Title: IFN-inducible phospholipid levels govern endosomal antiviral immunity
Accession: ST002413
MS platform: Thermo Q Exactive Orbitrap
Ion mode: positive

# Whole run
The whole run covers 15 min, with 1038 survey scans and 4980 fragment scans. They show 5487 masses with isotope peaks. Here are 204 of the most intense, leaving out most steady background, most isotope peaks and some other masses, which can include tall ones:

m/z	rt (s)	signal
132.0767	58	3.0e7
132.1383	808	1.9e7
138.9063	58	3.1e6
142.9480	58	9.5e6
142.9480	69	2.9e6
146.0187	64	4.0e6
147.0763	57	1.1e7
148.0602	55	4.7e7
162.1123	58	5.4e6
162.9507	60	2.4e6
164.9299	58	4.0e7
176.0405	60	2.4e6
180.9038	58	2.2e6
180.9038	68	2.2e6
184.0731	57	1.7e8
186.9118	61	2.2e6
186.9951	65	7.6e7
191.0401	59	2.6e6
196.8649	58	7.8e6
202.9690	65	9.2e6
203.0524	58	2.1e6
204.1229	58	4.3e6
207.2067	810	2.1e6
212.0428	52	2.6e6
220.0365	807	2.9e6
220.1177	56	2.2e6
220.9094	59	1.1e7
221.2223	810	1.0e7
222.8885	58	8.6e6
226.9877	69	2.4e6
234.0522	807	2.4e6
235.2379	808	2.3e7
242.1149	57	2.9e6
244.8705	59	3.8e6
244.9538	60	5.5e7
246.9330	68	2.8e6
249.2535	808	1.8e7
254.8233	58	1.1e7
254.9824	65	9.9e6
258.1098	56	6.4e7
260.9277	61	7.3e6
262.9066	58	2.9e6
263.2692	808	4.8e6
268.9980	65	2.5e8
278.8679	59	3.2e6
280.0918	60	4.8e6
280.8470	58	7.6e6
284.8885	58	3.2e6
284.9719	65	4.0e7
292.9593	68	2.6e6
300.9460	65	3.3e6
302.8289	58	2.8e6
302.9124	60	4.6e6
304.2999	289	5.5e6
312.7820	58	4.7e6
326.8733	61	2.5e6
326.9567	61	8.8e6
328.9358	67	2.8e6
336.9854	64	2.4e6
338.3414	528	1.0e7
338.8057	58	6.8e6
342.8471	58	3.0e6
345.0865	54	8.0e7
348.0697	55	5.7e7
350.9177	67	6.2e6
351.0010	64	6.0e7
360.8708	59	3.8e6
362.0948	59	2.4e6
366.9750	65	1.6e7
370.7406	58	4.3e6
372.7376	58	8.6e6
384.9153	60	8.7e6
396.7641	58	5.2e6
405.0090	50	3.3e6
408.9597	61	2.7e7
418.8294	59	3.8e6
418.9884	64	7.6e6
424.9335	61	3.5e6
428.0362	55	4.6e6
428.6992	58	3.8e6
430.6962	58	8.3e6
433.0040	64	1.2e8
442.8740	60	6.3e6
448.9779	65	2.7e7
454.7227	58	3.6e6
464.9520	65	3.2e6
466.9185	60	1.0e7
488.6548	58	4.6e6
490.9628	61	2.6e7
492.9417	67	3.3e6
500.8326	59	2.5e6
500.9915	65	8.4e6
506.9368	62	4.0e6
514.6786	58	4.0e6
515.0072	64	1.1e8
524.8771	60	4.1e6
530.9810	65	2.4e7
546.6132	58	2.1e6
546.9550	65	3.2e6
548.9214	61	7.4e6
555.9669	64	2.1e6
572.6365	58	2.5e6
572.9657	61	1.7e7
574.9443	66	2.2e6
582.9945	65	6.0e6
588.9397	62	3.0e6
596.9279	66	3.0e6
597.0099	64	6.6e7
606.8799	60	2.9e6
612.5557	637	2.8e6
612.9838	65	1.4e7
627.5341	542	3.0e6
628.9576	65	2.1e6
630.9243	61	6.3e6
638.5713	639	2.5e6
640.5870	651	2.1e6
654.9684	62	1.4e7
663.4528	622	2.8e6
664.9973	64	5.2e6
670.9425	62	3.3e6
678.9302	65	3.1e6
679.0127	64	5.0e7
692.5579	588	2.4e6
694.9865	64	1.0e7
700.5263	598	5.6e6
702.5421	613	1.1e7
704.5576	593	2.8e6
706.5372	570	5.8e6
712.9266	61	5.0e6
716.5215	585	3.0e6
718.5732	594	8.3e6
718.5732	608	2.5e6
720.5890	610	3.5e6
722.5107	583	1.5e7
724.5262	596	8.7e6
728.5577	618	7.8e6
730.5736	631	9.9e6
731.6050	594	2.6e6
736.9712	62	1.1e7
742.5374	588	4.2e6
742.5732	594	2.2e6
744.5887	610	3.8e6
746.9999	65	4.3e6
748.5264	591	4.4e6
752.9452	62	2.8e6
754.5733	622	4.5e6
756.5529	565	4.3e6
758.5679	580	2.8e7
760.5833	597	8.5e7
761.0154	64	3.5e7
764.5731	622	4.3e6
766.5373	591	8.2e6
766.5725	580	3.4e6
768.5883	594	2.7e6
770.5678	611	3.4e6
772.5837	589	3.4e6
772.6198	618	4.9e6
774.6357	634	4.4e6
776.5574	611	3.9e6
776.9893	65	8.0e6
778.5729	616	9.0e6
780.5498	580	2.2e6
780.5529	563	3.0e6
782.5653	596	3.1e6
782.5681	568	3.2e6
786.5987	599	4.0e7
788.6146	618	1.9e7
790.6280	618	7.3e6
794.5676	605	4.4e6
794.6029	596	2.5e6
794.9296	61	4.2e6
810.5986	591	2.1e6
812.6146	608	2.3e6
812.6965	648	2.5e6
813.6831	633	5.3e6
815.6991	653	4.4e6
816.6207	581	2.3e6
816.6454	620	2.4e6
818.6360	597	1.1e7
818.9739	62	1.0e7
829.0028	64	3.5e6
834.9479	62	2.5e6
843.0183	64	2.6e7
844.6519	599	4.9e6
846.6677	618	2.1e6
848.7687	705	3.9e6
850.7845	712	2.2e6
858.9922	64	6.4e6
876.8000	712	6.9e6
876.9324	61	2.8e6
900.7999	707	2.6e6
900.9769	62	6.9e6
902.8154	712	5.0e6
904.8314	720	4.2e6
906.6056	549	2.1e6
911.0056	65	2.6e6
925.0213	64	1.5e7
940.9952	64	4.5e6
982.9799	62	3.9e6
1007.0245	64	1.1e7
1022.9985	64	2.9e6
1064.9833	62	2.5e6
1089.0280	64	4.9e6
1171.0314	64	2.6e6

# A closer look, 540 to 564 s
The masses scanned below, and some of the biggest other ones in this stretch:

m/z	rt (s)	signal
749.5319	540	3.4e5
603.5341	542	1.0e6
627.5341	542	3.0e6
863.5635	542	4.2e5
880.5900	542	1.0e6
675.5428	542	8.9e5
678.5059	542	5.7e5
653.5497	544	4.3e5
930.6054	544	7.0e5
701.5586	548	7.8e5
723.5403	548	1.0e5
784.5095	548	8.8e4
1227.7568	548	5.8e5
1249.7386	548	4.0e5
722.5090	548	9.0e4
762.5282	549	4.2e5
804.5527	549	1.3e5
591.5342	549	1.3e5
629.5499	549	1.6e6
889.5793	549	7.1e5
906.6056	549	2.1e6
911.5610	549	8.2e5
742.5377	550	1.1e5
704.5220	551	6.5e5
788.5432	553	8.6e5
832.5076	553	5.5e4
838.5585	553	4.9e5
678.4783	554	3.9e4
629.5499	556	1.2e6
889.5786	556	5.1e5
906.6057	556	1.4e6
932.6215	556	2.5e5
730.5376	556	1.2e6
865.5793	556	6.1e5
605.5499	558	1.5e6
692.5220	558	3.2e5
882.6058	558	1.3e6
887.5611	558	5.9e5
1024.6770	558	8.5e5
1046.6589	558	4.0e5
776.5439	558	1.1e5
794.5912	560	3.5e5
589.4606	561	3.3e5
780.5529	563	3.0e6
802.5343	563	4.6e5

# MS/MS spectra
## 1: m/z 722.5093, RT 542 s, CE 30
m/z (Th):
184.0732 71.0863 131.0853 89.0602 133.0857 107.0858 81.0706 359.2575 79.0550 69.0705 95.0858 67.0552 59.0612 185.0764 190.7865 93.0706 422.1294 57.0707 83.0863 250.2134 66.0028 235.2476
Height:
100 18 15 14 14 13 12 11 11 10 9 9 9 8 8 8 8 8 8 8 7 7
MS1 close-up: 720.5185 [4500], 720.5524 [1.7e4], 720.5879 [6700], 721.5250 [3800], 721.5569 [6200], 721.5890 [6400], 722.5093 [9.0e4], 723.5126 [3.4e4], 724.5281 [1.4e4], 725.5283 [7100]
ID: Formula only (level 4): ion C41H73NO7P+; adduct uncertain.
Fragment ions: m/z 184.0732 C5H15NO4P+ | m/z 131.0853 C10H11+ | m/z 107.0858 C8H11+ | m/z 95.0858 C7H11+ | m/z 93.0706 C7H9+ | m/z 83.0863 C6H11+ | m/z 81.0706 C6H9+ | m/z 79.0550 C6H7+ | m/z 71.0863 C5H11+ | m/z 69.0705 C5H9+ | m/z 67.0552 C5H7+ | m/z 57.0707 C4H9+

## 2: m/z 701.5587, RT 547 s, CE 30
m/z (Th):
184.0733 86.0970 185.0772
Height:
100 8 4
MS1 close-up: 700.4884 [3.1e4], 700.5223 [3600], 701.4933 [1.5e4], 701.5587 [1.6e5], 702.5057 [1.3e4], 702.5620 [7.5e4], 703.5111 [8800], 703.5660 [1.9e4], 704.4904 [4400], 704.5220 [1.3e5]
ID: Fragments are those of a sphingomyelin. Mass fits SM 34:2;O2, C39H77N2O6P, as [M+H]+. Sum composition; the individual chains are not resolved.
Fragment ions: m/z 184.0733 C5H15NO4P+ | m/z 86.0970 C5H12N+

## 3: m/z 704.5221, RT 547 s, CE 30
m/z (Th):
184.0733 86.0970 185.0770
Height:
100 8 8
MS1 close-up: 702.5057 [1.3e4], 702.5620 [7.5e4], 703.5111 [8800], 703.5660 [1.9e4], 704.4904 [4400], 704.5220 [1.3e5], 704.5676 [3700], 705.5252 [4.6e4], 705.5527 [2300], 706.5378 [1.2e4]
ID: [M+H]+ of PC 30:1, C38H74NO8P (rule-based lipid annotation).
Fragment ions: m/z 184.0733 C5H15NO4P+ | m/z 86.0970 C5H12N+

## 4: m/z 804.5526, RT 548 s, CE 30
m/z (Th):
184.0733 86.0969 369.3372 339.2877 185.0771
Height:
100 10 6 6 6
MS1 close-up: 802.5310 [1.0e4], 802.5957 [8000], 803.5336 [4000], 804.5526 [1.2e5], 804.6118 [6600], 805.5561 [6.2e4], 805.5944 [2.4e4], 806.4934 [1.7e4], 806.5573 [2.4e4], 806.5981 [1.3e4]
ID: Level 3: PC 38:7 | C46H78NO8P | [M+H]+.
Fragment ions: m/z 369.3372 C23H45O3+ | m/z 184.0733 C5H15NO4P+ | m/z 86.0969 C5H12N+

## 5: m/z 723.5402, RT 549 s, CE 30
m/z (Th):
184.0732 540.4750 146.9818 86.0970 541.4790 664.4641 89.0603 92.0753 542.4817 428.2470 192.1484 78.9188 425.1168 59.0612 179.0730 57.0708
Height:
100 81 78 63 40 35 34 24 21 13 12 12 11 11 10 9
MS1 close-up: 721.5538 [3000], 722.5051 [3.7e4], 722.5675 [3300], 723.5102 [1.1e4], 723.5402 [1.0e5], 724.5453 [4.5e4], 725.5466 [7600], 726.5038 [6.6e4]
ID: Appears at about the same time as scan 2, and together they fit one molecule, C39H77N2O6P, as [M+H]+ there and [M+Na]+ here. The ion is then C39H77N2NaO6P+.
Fragment ions: m/z 146.9818 C2H5NaO4P+ | m/z 86.0970 C5H12N+ | m/z 59.0612 C2H7N2+ | m/z 57.0708 C4H9+

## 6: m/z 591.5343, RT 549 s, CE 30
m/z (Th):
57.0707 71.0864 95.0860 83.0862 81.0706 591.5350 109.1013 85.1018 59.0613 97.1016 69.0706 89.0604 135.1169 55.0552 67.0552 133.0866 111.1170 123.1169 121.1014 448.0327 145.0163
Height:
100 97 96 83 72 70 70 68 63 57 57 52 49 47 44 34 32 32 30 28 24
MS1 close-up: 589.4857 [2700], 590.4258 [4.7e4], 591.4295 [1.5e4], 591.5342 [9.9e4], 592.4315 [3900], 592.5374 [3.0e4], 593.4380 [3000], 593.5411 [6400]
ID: Likely formula C38H72O5 ([M+H-H2O]+, ion C38H71O4+). (p = 0.93). Likely class: Glycerolipids.
Fragment ions: m/z 591.5350 C38H71O4+ (precursor) | m/z 135.1169 C10H15+ | m/z 123.1169 C9H15+ | m/z 121.1014 C9H13+ | m/z 111.1170 C8H15+ | m/z 109.1013 C8H13+ | m/z 97.1016 C7H13+ | m/z 95.0860 C7H11+ | m/z 85.1018 C6H13+ | m/z 83.0862 C6H11+ | m/z 81.0706 C6H9+ | m/z 71.0864 C5H11+ | m/z 69.0706 C5H9+ | m/z 67.0552 C5H7+ | m/z 57.0707 C4H9+ | m/z 55.0552 C4H7+

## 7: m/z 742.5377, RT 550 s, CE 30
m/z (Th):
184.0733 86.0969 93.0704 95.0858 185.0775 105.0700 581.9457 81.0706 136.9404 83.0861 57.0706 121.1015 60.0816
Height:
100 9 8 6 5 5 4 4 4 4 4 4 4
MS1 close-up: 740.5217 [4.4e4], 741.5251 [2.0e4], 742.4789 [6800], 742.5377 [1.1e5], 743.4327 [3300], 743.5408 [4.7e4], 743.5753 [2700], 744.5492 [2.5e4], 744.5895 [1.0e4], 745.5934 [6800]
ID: Ion formula C41H77NO8P+; adduct and structure open. (p = 1.00).
Fragment ions: m/z 184.0733 C5H15NO4P+ | m/z 121.1015 C9H13+ | m/z 105.0700 C8H9+ | m/z 95.0858 C7H11+ | m/z 93.0704 C7H9+ | m/z 86.0969 C5H12N+ | m/z 83.0861 C6H11+ | m/z 81.0706 C6H9+ | m/z 60.0816 C3H10N+ | m/z 57.0706 C4H9+

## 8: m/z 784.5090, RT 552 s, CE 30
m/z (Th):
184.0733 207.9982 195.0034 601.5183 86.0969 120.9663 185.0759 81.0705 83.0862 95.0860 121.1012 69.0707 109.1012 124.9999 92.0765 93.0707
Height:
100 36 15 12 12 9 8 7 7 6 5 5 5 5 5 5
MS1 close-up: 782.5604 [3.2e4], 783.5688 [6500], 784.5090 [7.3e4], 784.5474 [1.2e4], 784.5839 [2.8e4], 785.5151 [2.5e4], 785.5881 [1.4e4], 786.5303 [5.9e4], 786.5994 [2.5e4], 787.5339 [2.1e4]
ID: Ion formula C40H76NNaO10P+; adduct and structure open. (p = 0.97). Likely class: Glycerophospholipids. This ion alone may not settle the call.
Fragment ions: m/z 601.5183 C37H70NaO4+ | m/z 207.9982 C3H8NNaO6P+ | m/z 195.0034 C3H9NaO6P+ | m/z 121.1012 C9H13+ | m/z 109.1012 C8H13+ | m/z 95.0860 C7H11+ | m/z 93.0707 C7H9+ | m/z 86.0969 C5H12N+ | m/z 83.0862 C6H11+ | m/z 81.0705 C6H9+ | m/z 69.0707 C5H9+

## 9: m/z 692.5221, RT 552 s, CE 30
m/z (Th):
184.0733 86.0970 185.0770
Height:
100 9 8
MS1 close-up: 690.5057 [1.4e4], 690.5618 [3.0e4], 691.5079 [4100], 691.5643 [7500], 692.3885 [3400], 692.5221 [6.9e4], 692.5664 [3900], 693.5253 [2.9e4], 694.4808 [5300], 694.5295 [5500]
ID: Level 3: PC 29:0 | C37H74NO8P | [M+H]+.
Fragment ions: m/z 184.0733 C5H15NO4P+ | m/z 86.0970 C5H12N+

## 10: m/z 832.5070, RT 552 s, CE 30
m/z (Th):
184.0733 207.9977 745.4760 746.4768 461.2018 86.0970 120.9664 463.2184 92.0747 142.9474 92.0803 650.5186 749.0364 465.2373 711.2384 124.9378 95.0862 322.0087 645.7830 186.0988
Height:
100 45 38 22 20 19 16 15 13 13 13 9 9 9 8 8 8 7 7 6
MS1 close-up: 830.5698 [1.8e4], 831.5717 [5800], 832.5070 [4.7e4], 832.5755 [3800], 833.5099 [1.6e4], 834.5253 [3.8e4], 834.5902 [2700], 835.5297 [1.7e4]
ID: Small ions: 95.0862 C7H11+, 86.0970 C5H12N+.

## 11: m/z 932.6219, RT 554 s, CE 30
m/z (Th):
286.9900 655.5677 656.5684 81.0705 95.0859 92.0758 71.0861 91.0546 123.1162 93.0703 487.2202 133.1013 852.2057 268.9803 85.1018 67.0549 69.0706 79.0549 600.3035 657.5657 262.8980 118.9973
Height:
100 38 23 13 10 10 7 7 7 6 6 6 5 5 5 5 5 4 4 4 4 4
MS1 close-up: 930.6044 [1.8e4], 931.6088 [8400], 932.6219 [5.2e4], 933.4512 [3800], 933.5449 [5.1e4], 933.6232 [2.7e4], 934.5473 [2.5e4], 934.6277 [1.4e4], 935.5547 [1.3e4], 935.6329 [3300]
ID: Fragments are those of a phosphatidylinositol. Mass fits PI 40:4, C49H87O13P, as [M+NH4]+. Only the total of carbons and double bonds is known.
Fragment ions: m/z 655.5677 C43H75O4+ | m/z 133.1013 C10H13+ | m/z 118.9973 C3H3O5+ | m/z 95.0859 C7H11+ | m/z 93.0703 C7H9+ | m/z 91.0546 C7H7+ | m/z 85.1018 C6H13+ | m/z 81.0705 C6H9+ | m/z 79.0549 C6H7+ | m/z 71.0861 C5H11+ | m/z 69.0706 C5H9+ | m/z 67.0549 C5H7+

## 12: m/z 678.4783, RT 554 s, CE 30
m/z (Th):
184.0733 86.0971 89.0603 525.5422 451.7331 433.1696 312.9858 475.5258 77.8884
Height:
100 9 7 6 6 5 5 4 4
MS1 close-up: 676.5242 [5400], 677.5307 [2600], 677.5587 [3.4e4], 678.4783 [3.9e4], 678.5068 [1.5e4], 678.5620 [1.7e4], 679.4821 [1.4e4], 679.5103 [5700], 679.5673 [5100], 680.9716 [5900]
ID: Small ions: 89.0603 C4H9O2+, 86.0971 C5H12N+.

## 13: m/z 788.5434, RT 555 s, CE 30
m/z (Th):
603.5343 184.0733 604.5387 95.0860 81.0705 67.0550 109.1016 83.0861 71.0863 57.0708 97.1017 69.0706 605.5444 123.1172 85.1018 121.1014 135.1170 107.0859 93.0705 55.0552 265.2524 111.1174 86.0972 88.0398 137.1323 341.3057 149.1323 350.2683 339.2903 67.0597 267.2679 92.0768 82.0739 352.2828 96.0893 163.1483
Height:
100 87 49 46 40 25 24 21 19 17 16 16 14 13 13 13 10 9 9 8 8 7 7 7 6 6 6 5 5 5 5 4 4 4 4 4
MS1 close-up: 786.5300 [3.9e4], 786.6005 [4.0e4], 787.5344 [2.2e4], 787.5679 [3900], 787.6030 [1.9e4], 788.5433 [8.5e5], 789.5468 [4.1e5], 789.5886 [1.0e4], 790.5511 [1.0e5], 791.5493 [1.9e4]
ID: PS 36:2, C42H78NO10P, [M+H]+; phosphatidylserine by its class-specific fragments.
Fragment ions: m/z 341.3057 C21H41O3+ | m/z 339.2903 C21H39O3+ | m/z 163.1483 C12H19+ | m/z 149.1323 C11H17+ | m/z 137.1323 C10H17+ | m/z 135.1170 C10H15+ | m/z 123.1172 C9H15+ | m/z 121.1014 C9H13+ | m/z 111.1174 C8H15+ | m/z 109.1016 C8H13+ | m/z 107.0859 C8H11+ | m/z 97.1017 C7H13+ | m/z 95.0860 C7H11+ | m/z 93.0705 C7H9+ | m/z 88.0398 C3H6NO2+ | m/z 85.1018 C6H13+ | m/z 83.0861 C6H11+ | m/z 81.0705 C6H9+ | m/z 71.0863 C5H11+ | m/z 69.0706 C5H9+ | m/z 67.0550 C5H7+ | m/z 57.0708 C4H9+ | m/z 55.0552 C4H7+

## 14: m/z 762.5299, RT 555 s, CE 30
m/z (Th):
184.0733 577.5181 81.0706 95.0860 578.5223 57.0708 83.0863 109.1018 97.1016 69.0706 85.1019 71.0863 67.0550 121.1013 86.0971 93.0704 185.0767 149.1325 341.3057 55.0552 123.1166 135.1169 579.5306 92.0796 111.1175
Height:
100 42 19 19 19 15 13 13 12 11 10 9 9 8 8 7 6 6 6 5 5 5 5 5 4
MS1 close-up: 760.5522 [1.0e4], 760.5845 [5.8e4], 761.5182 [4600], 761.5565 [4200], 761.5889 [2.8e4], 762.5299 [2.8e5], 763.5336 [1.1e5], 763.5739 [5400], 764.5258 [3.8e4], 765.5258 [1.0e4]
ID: Lipid: PS 34:1 (C40H76NO10P, [M+H]+).
Fragment ions: m/z 341.3057 C21H41O3+ | m/z 149.1325 C11H17+ | m/z 135.1169 C10H15+ | m/z 123.1166 C9H15+ | m/z 121.1013 C9H13+ | m/z 111.1175 C8H15+ | m/z 109.1018 C8H13+ | m/z 97.1016 C7H13+ | m/z 95.0860 C7H11+ | m/z 93.0704 C7H9+ | m/z 85.1019 C6H13+ | m/z 83.0863 C6H11+ | m/z 81.0706 C6H9+ | m/z 71.0863 C5H11+ | m/z 69.0706 C5H9+ | m/z 67.0550 C5H7+ | m/z 57.0708 C4H9+ | m/z 55.0552 C4H7+

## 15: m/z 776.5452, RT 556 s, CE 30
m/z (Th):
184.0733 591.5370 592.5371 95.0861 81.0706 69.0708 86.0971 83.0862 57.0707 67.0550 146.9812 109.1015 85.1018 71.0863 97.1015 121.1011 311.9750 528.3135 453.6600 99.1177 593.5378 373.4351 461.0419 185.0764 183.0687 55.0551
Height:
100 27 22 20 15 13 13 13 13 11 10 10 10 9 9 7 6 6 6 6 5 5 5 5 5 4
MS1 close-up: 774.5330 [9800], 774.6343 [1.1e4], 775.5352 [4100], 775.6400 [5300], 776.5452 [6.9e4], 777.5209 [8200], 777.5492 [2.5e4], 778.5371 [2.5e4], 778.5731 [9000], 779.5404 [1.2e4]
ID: Likely formula C41H78NO10P ([M+H]+, ion C41H79NO10P+). (p = 0.97).
Fragment ions: m/z 591.5370 C38H71O4+ | m/z 184.0733 C5H15NO4P+ | m/z 146.9812 C3HNO6+• | m/z 121.1011 C9H13+ | m/z 109.1015 C8H13+ | m/z 99.1177 C7H15+ | m/z 97.1015 C7H13+ | m/z 95.0861 C7H11+ | m/z 86.0971 C5H12N+ | m/z 85.1018 C6H13+ | m/z 83.0862 C6H11+ | m/z 81.0706 C6H9+ | m/z 71.0863 C5H11+ | m/z 69.0708 C5H9+ | m/z 67.0550 C5H7+ | m/z 57.0707 C4H9+ | m/z 55.0551 C4H7+

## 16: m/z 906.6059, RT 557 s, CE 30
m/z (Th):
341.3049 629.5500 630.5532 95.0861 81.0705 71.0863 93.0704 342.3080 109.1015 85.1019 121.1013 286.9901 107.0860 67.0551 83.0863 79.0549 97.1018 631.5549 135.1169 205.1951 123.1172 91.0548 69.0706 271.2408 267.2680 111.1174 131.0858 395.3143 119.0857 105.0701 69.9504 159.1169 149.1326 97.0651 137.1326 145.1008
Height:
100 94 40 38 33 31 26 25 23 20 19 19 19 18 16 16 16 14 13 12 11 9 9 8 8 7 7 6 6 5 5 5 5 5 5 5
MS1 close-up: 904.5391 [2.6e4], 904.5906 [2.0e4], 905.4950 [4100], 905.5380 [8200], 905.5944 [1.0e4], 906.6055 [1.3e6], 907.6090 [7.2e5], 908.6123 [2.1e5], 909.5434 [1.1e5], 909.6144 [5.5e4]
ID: phosphatidylinositol; PI 38:3; C47H85O13P; [M+NH4]+.
Fragment ions: m/z 205.1951 C15H25+ | m/z 159.1169 C12H15+ | m/z 149.1326 C11H17+ | m/z 145.1008 C11H13+ | m/z 137.1326 C10H17+ | m/z 135.1169 C10H15+ | m/z 131.0858 C10H11+ | m/z 123.1172 C9H15+ | m/z 121.1013 C9H13+ | m/z 119.0857 C9H11+ | m/z 111.1174 C8H15+ | m/z 109.1015 C8H13+ | m/z 107.0860 C8H11+ | m/z 105.0701 C8H9+ | m/z 97.1018 C7H13+ | m/z 97.0651 C6H9O+ | m/z 95.0861 C7H11+ | m/z 93.0704 C7H9+ | m/z 91.0548 C7H7+ | m/z 85.1019 C6H13+ | m/z 83.0863 C6H11+ | m/z 81.0705 C6H9+ | m/z 79.0549 C6H7+ | m/z 71.0863 C5H11+ | m/z 69.0706 C5H9+ | m/z 67.0551 C5H7+

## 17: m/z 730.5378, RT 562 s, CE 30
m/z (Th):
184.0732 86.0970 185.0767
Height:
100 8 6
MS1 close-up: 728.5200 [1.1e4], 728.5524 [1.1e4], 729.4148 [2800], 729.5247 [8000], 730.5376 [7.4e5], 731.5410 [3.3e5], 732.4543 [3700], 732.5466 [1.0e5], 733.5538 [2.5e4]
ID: PC 32:2, C40H76NO8P, [M+H]+; phosphatidylcholine by its class-specific fragments.
Fragment ions: m/z 184.0732 C5H15NO4P+ | m/z 86.0970 C5H12N+

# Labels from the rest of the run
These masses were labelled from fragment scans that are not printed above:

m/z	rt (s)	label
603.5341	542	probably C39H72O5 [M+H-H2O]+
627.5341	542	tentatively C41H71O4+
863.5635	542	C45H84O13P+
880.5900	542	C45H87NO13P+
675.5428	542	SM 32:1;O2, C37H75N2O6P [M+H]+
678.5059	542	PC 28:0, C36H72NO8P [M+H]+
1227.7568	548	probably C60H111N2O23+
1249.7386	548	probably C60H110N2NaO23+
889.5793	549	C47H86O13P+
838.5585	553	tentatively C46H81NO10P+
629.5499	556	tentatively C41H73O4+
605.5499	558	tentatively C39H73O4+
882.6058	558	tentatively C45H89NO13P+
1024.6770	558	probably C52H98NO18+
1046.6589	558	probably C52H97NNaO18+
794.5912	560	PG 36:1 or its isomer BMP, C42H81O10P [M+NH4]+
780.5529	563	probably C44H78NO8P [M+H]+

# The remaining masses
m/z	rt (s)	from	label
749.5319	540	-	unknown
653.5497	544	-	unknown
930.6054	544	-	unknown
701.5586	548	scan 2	SM 34:2;O2, C39H77N2O6P [M+H]+
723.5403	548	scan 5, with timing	probably [M+Na]+ of the molecule that gives 701.5586 (SM 34:2;O2)
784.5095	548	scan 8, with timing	probably [M+Na]+ of the molecule that gives 762.5282 (PS 34:1)
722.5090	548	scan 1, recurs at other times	C41H73NO7P+ (perhaps background, or a peak's tail)
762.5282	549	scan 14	PS 34:1, C40H76NO10P [M+H]+
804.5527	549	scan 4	PC 38:7, C46H78NO8P [M+H]+
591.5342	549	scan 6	probably C38H72O5 [M+H-H2O]+
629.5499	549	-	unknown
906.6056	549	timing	probably [M+NH4]+ of the molecule that gives 889.5793 (C47H85O13P)
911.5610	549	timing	probably [M+Na]+ of the molecule that gives 889.5793 (C47H85O13P)
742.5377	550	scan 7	C41H77NO8P+
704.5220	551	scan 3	PC 30:1, C38H74NO8P [M+H]+
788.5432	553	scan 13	PS 36:2, C42H78NO10P [M+H]+
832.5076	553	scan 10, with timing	probably [M+2Na-H]+ of the molecule that gives 788.5432 (PS 36:2)
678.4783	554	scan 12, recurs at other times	unknown (perhaps background, or a peak's tail)
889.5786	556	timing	probably [M+H]+ of the molecule that gives 906.6057 (PI 38:3)
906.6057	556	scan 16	PI 38:3, C47H85O13P [M+NH4]+
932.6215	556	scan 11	PI 40:4, C49H87O13P [M+NH4]+
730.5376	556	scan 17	PC 32:2, C40H76NO8P [M+H]+
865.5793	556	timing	probably [M+H]+ of the molecule that gives 882.6058 (tentatively C45H85O13P)
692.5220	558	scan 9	PC 29:0, C37H74NO8P [M+H]+
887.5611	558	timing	probably [M+Na]+ of the molecule that gives 882.6058 (tentatively C45H85O13P)
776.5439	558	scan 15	probably C41H78NO10P [M+H]+
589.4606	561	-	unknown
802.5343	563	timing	probably [M+Na]+ of the molecule that gives 780.5529 (C44H78NO8P)

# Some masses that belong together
- At 548 s, 2 masses probably come from one molecule, SM 34:2;O2 (C39H77N2O6P): 701.5586 [M+H]+ and 723.5403 [M+Na]+.
- At 549 s, 2 masses probably come from one molecule, PS 34:1 (C40H76NO10P): 762.5282 [M+H]+ and 784.5095 [M+Na]+.
- At 549 s, 3 masses probably come from one molecule, C47H85O13P: 889.5793 [M+H]+, 911.5610 [M+Na]+ and 906.6056 [M+NH4]+.
- At 553 s, 2 masses probably come from one molecule, PS 36:2 (C42H78NO10P): 788.5432 [M+H]+ and 832.5076 [M+2Na-H]+.
- At 556 s, 2 masses probably come from one molecule, PI 38:3 (C47H85O13P): 906.6057 [M+NH4]+ and 889.5786 [M+H]+.
- At 558 s, 3 masses probably come from one molecule, C45H85O13P: 882.6058 [M+NH4]+, 865.5793 [M+H]+ and 887.5611 [M+Na]+.
- At 563 s, 2 masses probably come from one molecule, C44H78NO8P: 780.5529 [M+H]+ and 802.5343 [M+Na]+.